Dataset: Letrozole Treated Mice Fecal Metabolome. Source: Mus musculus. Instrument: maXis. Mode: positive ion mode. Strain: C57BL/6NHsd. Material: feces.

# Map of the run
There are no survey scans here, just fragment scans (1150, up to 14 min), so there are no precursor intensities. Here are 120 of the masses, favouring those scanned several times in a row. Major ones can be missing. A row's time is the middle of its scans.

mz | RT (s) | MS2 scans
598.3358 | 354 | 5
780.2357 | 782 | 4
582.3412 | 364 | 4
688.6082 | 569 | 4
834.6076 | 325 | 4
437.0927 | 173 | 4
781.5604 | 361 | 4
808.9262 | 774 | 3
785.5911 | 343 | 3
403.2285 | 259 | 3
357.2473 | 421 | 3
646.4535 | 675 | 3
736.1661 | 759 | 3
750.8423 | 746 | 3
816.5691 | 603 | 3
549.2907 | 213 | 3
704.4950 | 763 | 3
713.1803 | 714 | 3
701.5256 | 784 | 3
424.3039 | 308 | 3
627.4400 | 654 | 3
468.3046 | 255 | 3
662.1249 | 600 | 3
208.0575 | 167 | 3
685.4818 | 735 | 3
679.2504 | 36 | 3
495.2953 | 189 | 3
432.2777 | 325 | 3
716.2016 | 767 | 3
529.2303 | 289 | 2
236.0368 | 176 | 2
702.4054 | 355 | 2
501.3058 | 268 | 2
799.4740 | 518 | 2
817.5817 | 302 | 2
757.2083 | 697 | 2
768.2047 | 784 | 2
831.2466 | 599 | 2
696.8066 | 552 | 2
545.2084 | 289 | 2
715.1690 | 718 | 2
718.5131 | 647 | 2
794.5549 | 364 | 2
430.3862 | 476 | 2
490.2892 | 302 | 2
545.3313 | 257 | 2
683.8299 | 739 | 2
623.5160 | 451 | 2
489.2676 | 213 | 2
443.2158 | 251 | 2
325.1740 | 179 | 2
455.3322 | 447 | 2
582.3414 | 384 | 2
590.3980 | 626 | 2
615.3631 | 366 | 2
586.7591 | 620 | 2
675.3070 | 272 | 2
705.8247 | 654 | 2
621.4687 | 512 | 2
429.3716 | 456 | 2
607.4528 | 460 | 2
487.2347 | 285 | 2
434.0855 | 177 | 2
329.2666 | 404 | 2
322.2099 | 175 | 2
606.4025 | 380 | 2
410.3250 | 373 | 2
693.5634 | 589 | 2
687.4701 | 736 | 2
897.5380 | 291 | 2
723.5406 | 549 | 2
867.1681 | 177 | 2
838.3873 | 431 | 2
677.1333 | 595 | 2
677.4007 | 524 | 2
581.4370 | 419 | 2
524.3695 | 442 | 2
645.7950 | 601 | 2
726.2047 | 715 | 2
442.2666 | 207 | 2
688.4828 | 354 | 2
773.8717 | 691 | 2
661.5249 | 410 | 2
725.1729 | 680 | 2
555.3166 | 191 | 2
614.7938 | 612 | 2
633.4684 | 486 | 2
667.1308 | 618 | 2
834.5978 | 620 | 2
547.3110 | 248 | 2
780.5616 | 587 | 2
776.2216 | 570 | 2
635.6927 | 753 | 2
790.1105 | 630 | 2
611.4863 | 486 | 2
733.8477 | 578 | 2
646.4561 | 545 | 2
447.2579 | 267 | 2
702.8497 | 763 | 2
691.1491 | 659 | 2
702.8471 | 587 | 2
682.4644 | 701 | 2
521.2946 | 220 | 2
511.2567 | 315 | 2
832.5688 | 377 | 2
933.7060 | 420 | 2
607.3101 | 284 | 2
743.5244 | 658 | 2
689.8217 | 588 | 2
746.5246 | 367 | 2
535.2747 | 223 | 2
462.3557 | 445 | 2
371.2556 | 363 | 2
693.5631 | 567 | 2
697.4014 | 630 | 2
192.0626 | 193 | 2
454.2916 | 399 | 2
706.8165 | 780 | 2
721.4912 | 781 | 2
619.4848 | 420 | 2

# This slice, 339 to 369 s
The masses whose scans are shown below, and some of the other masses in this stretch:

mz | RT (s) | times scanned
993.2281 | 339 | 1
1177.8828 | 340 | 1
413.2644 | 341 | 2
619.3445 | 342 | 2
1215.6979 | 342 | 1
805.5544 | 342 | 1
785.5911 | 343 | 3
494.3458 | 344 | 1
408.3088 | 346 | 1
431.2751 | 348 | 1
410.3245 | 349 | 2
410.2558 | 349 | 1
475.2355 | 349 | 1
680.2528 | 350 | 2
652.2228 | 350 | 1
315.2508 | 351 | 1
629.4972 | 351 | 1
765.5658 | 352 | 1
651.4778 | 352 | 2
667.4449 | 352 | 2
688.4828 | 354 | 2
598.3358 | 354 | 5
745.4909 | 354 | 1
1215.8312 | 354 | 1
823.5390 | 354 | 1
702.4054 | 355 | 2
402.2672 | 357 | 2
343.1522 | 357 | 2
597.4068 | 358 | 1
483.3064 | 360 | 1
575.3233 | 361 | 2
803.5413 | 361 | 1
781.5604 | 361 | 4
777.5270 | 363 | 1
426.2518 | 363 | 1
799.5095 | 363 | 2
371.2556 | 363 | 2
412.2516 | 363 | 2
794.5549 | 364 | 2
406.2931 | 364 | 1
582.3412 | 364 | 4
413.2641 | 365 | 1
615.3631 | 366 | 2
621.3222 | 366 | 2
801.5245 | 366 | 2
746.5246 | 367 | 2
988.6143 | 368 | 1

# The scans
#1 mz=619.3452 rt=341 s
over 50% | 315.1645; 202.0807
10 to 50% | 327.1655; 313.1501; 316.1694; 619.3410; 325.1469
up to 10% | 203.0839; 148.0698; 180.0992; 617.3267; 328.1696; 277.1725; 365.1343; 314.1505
Tentatively Stercobilinogen, CCC1C(=O)NC(Cc2[nH]c(Cc3[nH]c(CC4NC(=O)C(C)C4CC)c(C)c3CCC(=O)O)c(CCC(=O)O)c2C)C1C (C33H48N4O6, [M+Na]+). Likely class: Tetrapyrroles and derivatives.
Possible structures for C33H48N4O6 [M+Na]+ (probability):
Stercobilinogen, CCC1C(=O)NC(Cc2[nH]c(Cc3[nH]c(CC4NC(=O)C(C)C4CC)c(C)c3CCC(=O)O)c(CCC(=O)O)c2C)C1C, p=0.68
not listed, p=0.32
Fragment ions:
619.3410 = C33H48N4NaO6+ (precursor)
180.0992 = C10H14NO2+
148.0698 = C4H10N3O3+

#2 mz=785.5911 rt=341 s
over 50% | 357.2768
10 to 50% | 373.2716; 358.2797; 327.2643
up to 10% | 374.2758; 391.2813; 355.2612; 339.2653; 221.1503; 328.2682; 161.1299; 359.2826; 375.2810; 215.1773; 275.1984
Ion formula C48H81O8+; adduct and structure open. Likely class: Steroids and steroid derivatives.
Fragment ions:
391.2813 = C24H39O4+
373.2716 = C24H37O3+
357.2768 = C24H37O2+
355.2612 = C24H35O2+
339.2653 = C24H35O+
327.2643 = C23H35O+
221.1503 = C14H21O2+

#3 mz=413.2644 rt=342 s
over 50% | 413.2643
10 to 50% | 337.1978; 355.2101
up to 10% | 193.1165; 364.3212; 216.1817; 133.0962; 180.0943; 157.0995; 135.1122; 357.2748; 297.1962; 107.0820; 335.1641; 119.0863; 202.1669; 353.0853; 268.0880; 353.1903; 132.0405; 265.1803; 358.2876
Ion formula probably C24H38NaO4+.

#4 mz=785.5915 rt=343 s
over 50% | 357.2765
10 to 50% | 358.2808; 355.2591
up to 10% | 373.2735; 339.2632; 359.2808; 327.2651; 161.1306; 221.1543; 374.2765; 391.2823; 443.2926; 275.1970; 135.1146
Ion formula C48H81O8+; adduct and structure open. Likely class: Steroids and steroid derivatives.
Fragment ions:
391.2823 = C24H39O4+
357.2765 = C24H37O2+
355.2591 = C24H35O2+
339.2632 = C24H35O+
327.2651 = C23H35O+
161.1306 = C12H17+

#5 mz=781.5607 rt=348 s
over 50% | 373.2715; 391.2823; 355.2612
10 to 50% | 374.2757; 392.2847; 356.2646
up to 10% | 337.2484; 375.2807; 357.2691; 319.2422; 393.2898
Ion formula C48H77O8+; adduct and structure open. Likely class: Steroids and steroid derivatives.
Fragment ions:
391.2823 = C24H39O4+
373.2715 = C24H37O3+
355.2612 = C24H35O2+
337.2484 = C24H33O+

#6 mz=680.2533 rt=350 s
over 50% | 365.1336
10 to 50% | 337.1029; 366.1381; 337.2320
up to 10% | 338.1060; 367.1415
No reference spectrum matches. Ranked ion formulas (unconfirmed): C32H42NO15+, score 0.35.

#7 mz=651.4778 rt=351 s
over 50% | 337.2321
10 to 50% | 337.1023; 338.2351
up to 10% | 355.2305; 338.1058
Ion formula C36H68NaO8+; adduct and structure open. This scan alone may not settle the call.
Fragment ions:
355.2305 = C16H35O8+

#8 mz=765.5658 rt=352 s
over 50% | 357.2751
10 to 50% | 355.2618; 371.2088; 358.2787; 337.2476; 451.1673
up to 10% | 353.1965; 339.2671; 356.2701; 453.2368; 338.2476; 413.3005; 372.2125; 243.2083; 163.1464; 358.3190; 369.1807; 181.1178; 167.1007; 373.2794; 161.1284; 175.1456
C48H77O7+; most likely C48H76O7 as [M+H]+. No structure assigned. Likely class: Steroids and steroid derivatives.
Possible structures for C48H76O7 [M+H]+ (probability):
CC(CCC(=O)OC1CCC2(C)C(C1)CC(O)C1C2CCC2(C)C(C(C)CCC(=O)O)CCC12)C1CCC2C3C(=O)CC4CC(O)CCC4(C)C3CCC12C, p=0.32
not listed, p=0.68
Fragment ions:
413.3005 = C27H41O3+
357.2751 = C24H37O2+
337.2476 = C24H33O+

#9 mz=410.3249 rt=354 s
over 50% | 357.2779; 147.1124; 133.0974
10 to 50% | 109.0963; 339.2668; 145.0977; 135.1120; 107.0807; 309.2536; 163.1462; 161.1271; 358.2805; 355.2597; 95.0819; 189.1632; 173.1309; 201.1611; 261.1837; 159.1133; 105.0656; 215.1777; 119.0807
Ion formula C24H44NO4+; adduct and structure open. Much of the strong signal is not assigned to this ion.

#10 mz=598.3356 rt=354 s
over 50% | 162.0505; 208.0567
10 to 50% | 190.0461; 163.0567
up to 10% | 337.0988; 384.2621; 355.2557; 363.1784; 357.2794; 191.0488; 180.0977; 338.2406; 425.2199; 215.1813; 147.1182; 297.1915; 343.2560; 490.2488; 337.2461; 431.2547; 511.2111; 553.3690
Ion formula probably C34H48NO8+.
Fragment ions:
431.2547 = C29H35O3+
208.0567 = C10H10NO4+

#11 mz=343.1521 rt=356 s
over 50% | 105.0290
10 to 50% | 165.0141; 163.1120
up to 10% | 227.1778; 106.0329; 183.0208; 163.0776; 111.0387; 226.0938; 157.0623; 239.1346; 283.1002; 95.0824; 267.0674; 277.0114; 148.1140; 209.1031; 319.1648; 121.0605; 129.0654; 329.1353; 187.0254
Ion formula C20H23O5+; adduct and structure open. This scan alone may not settle the call. Much of the strong signal is not assigned to this ion.

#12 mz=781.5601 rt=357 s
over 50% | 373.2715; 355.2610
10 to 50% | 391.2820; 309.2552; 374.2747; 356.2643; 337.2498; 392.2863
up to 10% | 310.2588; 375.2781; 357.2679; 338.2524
Ion formula C48H77O8+; adduct and structure open. Likely class: Steroids and steroid derivatives.
Fragment ions:
391.2820 = C24H39O4+
373.2715 = C24H37O3+
355.2610 = C24H35O2+
337.2498 = C24H33O+
309.2552 = C23H33+

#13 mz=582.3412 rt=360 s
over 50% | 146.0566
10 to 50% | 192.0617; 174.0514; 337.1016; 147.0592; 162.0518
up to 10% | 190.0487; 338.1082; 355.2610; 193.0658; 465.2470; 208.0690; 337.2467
Ion formula probably C34H48NO7+.
Fragment ions:
355.2610 = C24H35O2+
337.1016 = C20H17O5+
190.0487 = C10H8NO3+

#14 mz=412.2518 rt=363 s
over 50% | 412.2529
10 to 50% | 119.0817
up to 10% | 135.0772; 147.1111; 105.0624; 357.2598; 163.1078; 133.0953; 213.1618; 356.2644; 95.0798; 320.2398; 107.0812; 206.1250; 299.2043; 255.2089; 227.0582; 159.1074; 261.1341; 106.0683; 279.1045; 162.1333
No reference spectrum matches. No formula scored well. Fragments with one fitting formula: 147.1111 C6H15N2O2+, 133.0953 C5H13N2O2+.

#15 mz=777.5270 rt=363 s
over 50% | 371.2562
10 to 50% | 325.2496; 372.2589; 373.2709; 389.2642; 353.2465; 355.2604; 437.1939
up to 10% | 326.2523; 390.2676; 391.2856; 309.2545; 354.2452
Ion formula C48H73O8+; adduct and structure open. Likely class: Steroids and steroid derivatives.
Fragment ions:
437.1939 = C26H29O6+
389.2642 = C24H37O4+
373.2709 = C24H37O3+
371.2562 = C24H35O3+
355.2604 = C24H35O2+
325.2496 = C23H33O+

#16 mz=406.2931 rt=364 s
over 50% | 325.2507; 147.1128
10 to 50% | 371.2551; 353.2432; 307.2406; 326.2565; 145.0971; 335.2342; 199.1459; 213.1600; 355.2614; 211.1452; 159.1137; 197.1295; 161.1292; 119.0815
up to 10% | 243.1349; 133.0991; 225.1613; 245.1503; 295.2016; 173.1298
Ion formula C24H40NO4+; adduct and structure open. Likely class: Steroids and steroid derivatives.
Fragment ions:
371.2551 = C24H35O3+ (loss of H2O + NH3)
353.2432 = C24H33O2+ (loss of 2 H2O + NH3)
335.2342 = C24H31O+
325.2507 = C23H33O+
307.2406 = C23H31+
295.2016 = C21H27O+
245.1503 = C16H21O2+
213.1600 = C16H21+
211.1452 = C16H19+
199.1459 = C15H19+
197.1295 = C15H17+
173.1298 = C13H17+
133.0991 = C10H13+

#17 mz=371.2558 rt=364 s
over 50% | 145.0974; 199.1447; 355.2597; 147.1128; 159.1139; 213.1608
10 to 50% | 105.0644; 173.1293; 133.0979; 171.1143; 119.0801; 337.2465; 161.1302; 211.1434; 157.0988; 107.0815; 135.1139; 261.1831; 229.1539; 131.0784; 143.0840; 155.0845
Ion formula probably C24H35O3+. Another ion of the same compound would help confirm this. Much of the strong signal is not assigned to this ion.

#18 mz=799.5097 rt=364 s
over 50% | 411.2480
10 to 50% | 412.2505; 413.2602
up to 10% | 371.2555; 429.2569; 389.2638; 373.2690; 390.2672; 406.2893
Ion formula C48H72NaO8+; adduct and structure open. Likely class: Steroids and steroid derivatives.
Fragment ions:
413.2602 = C24H38NaO4+
371.2555 = C24H35O3+

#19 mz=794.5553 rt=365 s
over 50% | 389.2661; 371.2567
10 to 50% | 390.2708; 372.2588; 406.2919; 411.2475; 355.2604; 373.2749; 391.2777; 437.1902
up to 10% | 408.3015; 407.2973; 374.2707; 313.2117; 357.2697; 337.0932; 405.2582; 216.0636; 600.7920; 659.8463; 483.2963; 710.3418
Ion formula probably C48H76NO8+. Another ion of the same compound would help confirm this.
Fragment ions:
437.1902 = C26H29O6+
411.2475 = C26H35O4+
406.2919 = C24H40NO4+
405.2582 = C24H37O5+
391.2777 = C24H39O4+
389.2661 = C24H37O4+
373.2749 = C27H35N+•
371.2567 = C27H33N+•
355.2604 = C24H35O2+
313.2117 = C21H29O2+
216.0636 = C12H10NO3+

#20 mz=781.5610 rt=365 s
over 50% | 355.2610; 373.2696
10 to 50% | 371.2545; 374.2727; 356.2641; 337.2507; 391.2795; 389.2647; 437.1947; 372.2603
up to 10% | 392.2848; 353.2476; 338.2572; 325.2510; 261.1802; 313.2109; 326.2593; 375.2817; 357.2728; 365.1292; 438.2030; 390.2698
Ion formula C48H77O8+; adduct and structure open. Likely class: Steroids and steroid derivatives.
Fragment ions:
391.2795 = C24H39O4+
389.2647 = C24H37O4+
373.2696 = C24H37O3+
371.2545 = C24H35O3+
355.2610 = C24H35O2+
353.2476 = C17H37O7+
337.2507 = C24H33O+
325.2510 = C23H33O+
313.2109 = C21H29O2+
261.1802 = C17H25O2+

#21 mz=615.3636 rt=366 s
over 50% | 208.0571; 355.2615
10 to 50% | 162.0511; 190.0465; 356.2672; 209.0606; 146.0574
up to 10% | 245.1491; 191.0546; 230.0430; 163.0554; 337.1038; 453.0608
Ion formula probably C34H51N2O8+. Likely class: Steroids and steroid derivatives.
Fragment ions:
355.2615 = C24H35O2+
230.0430 = C12H8NO4+
208.0571 = C10H10NO4+
190.0465 = C10H8NO3+
146.0574 = C9H8NO+

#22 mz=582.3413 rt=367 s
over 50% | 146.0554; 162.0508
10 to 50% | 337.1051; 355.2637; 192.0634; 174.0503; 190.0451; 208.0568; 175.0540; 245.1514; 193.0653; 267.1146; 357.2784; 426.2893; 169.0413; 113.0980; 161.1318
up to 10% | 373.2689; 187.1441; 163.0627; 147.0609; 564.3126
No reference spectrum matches. No formula scored well. Fragments with one fitting formula: 161.1318 C12H17+.

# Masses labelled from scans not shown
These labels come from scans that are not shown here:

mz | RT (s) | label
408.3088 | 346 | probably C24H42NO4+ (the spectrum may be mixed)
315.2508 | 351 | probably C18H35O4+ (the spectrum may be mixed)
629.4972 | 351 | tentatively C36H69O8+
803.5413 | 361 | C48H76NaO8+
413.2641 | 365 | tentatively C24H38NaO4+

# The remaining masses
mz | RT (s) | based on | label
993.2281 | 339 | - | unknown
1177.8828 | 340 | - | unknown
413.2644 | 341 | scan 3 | tentatively C24H38NaO4+
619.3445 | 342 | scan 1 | tentatively Stercobilinogen, C33H48N4O6 [M+Na]+
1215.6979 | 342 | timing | probably [2M+Na]+ of the molecule that gives 619.3445 (tentatively Stercobilinogen)
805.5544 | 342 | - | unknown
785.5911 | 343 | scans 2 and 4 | C48H81O8+
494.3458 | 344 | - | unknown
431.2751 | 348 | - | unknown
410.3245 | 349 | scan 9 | probably C24H44NO4+ (the spectrum may be mixed)
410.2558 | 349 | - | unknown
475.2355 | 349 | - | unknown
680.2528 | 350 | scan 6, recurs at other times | unknown (perhaps background, or a peak's tail)
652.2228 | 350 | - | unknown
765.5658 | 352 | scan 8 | probably C48H76O7 [M+H]+
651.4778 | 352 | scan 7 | probably C36H68NaO8+
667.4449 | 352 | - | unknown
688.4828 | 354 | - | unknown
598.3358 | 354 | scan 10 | tentatively C34H48NO8+
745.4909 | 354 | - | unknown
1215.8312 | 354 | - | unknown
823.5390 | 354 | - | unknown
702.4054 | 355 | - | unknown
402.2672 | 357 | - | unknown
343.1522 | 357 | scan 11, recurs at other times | probably C20H23O5+ (the spectrum may be mixed) (perhaps background, or a peak's tail)
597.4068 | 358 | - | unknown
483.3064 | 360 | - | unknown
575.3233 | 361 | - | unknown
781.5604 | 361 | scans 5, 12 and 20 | C48H77O8+
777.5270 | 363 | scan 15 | C48H73O8+
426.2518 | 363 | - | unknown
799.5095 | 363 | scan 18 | C48H72NaO8+
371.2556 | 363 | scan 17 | tentatively C24H35O3+ (the spectrum may be mixed)
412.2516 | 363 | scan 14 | unknown
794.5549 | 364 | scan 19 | tentatively C48H76NO8+
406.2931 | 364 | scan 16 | C24H40NO4+
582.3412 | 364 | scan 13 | tentatively C34H48NO7+
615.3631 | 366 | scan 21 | tentatively C34H51N2O8+
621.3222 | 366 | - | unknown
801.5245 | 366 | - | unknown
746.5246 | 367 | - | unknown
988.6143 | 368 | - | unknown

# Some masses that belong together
- At 342 s, 2 masses probably come from one molecule, tentatively Stercobilinogen (C33H48N4O6): 619.3445 [M+Na]+ and 1215.6979 [2M+Na]+.